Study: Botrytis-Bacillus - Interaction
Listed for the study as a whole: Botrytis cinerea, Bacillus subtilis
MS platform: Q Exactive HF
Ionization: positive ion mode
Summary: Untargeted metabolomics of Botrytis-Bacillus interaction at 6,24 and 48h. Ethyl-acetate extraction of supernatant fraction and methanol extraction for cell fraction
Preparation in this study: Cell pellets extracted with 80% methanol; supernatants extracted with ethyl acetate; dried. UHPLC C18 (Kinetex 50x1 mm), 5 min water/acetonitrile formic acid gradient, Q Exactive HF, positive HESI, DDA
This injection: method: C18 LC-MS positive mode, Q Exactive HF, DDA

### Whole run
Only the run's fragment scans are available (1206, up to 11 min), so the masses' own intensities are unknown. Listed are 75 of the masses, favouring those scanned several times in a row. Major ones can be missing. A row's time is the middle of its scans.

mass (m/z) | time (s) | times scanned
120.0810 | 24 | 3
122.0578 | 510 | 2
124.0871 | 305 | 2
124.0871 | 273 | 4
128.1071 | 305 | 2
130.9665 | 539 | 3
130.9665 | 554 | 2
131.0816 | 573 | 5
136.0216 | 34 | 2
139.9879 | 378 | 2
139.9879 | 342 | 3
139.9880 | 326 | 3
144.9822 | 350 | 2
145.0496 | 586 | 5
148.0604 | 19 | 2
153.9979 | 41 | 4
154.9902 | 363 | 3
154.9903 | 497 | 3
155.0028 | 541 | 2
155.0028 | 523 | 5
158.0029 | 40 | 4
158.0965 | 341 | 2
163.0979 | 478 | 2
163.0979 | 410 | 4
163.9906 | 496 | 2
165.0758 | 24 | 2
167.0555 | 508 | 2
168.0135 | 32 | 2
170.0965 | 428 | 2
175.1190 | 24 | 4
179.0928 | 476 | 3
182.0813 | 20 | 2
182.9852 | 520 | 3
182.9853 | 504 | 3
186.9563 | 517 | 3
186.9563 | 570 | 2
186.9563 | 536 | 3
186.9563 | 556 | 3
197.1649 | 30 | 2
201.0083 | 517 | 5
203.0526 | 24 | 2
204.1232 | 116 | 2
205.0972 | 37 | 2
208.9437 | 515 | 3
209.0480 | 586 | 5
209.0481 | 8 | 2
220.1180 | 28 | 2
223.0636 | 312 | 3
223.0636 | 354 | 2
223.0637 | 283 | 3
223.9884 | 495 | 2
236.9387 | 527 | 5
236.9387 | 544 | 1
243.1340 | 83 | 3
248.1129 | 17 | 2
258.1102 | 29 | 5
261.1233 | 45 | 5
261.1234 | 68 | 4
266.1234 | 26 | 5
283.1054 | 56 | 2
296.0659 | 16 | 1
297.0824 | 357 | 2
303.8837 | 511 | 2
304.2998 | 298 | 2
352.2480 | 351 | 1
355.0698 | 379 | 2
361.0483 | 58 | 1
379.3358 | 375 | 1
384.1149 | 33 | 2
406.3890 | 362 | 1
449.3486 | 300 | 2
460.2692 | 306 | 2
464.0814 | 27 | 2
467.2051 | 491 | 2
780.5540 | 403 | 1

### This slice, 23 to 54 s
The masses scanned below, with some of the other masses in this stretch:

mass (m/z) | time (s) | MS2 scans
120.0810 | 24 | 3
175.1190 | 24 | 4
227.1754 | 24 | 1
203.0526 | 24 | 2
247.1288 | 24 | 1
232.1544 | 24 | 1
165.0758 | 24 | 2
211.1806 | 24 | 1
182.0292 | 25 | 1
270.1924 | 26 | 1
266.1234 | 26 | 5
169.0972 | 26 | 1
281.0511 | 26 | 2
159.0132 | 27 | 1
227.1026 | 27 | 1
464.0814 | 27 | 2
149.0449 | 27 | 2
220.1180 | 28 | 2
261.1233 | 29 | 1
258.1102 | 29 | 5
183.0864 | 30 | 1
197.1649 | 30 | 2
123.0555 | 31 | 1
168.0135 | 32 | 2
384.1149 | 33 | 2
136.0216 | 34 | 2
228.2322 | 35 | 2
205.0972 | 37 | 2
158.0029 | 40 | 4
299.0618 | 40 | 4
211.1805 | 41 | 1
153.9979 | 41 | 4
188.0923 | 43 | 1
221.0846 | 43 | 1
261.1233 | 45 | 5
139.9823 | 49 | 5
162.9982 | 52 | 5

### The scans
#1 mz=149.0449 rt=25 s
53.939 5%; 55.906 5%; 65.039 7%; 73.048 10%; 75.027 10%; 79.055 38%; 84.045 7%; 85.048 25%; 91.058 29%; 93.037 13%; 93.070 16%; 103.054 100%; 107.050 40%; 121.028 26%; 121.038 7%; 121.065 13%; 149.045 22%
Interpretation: Small ions: 84.045 C4H6NO+, 79.055 C6H7+. No formula scored well. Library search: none.

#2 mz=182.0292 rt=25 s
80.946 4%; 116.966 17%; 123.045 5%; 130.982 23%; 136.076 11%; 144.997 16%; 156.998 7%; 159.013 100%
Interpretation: Likely inorganic or metal-containing ion. A better scan would help confirm this. (p = 0.78)

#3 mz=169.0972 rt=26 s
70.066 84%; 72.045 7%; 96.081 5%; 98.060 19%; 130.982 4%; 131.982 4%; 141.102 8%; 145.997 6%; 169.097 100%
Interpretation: [M+H]+ of C8H12N2O2, probably Cyclo(-Ala-Pro), CC1N=C(O)C2CCCN2C1=O. (p = 0.70). Likely class: Carboxylic acids and derivatives.
Assigned peaks: 70.066 C4H8N+ pyrrolinium (proline/pyrrolidine immonium); 72.045 C3H6NO+ loss of C5H7NO; 96.081 C6H10N+ loss of C2H3NO2; 98.060 C5H8NO+ loss of C3H5NO; 141.102 C7H13N2O+ loss of CO; 169.097 C8H13N2O2+ precursor
Chance of each structure for C8H12N2O2 [M+H]+: 0.70 Cyclo(-Ala-Pro), CC1N=C(O)C2CCCN2C1=O; 0.30 something else

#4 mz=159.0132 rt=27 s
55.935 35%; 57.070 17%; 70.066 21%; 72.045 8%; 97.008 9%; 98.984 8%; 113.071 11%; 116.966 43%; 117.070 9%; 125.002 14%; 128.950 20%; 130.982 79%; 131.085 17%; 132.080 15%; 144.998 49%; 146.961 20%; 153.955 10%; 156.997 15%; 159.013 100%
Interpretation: Likely inorganic or metal-containing ion. (p = 0.80)

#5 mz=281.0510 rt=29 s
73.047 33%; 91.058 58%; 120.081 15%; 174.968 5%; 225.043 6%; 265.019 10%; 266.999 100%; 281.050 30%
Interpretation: Likely siloxane background ion. (p = 0.95)

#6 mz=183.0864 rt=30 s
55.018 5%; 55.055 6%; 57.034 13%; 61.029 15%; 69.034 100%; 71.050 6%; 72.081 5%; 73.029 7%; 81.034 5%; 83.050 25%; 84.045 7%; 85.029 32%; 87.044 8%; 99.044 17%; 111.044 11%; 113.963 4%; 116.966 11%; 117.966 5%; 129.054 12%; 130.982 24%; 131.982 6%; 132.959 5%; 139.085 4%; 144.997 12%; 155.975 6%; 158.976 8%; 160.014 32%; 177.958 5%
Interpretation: Tentatively Mannitol, OCC(O)C(O)C(O)C(O)CO or a related isomer (C6H14O6, [M+H]+). (p = 0.67).
Assigned peaks: 55.018 C3H3O+; 55.055 C4H7+; 57.034 C3H5O+; 61.029 C2H5O2+; 69.034 C4H5O+; 71.050 C4H7O+; 73.029 C3H5O2+; 81.034 C5H5O+; 83.050 C5H7O+; 85.029 C4H5O2+; 87.044 C4H7O2+; 99.044 C5H7O2+; 111.044 C6H7O2+; 129.054 C6H9O3+ loss of 3 H2O

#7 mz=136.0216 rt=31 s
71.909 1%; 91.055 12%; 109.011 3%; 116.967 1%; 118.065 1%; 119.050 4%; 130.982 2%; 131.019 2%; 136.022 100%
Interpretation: Ion formula probably C7H6NS+.

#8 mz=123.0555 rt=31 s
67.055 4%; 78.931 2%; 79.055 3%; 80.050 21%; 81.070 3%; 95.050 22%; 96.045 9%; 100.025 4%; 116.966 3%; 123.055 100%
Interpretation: Ion formula C6H7N2O+; adduct and structure open.

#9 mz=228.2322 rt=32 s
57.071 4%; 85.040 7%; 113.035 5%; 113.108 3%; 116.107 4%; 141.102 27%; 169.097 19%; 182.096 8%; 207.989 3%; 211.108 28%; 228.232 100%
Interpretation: Ion formula probably C14H30NO+. A better scan would help confirm this.

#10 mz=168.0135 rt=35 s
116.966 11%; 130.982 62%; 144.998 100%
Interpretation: Likely inorganic or metal-containing ion. A better scan would help confirm this. (p = 0.78)

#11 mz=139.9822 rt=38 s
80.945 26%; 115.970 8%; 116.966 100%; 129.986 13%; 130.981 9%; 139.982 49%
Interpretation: Likely inorganic or metal-containing ion. (p = 0.65)

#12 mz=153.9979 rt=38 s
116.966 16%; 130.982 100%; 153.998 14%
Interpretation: Likely inorganic or metal-containing ion. (p = 0.80)

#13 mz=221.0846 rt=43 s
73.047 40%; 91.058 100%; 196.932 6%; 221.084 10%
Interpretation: Likely metal adduct ion. A better scan would help confirm this. (p = 0.95)

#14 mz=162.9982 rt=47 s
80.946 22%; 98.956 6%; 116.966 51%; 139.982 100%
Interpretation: Likely inorganic or metal-containing ion. (p = 0.80)

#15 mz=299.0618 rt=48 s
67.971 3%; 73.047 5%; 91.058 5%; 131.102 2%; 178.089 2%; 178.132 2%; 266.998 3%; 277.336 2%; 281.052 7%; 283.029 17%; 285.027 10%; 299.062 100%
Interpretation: Likely metal adduct ion. (p = 0.52)

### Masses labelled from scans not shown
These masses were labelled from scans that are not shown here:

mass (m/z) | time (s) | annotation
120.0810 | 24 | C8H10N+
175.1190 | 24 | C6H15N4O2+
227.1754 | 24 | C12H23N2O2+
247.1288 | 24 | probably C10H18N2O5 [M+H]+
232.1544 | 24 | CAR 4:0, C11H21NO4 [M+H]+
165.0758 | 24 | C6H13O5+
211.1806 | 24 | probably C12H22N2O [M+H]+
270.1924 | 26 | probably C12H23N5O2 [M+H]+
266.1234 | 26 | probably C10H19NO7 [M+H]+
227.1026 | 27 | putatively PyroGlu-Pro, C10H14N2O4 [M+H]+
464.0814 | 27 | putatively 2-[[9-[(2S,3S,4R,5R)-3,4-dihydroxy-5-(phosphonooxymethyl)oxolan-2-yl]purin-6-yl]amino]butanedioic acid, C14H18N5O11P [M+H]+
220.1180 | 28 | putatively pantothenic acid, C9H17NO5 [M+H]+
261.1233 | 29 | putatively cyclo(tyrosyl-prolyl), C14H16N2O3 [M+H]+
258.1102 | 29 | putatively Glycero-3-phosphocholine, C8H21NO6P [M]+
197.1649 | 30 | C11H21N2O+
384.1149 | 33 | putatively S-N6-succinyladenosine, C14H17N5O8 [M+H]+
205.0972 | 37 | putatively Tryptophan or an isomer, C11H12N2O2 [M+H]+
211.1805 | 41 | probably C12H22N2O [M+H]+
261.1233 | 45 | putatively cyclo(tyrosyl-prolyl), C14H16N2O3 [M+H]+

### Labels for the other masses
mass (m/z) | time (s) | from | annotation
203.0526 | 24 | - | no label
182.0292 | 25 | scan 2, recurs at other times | probably an inorganic or metal-containing ion (perhaps background, or a peak's tail)
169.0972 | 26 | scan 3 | likely Cyclo(-Ala-Pro), C8H12N2O2 [M+H]+
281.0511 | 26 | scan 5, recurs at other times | probably a siloxane background ion (perhaps background, or a peak's tail)
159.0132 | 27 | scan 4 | probably an inorganic or metal-containing ion
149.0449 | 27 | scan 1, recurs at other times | no label (perhaps background, or a peak's tail)
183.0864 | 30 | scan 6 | tentatively Mannitol or an isomer, C6H14O6 [M+H]+
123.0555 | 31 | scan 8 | probably C6H7N2O+
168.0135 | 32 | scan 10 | probably an inorganic or metal-containing ion
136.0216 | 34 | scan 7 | tentatively C7H6NS+
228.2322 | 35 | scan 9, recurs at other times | tentatively C14H30NO+ (perhaps background, or a peak's tail)
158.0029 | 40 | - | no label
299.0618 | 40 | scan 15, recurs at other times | probably a metal adduct ion (perhaps background, or a peak's tail)
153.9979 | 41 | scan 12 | probably an inorganic or metal-containing ion
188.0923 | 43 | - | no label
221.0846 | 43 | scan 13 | probably a metal adduct ion
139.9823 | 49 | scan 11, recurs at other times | probably an inorganic or metal-containing ion (perhaps background, or a peak's tail)
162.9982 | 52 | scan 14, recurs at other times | probably an inorganic or metal-containing ion (perhaps background, or a peak's tail)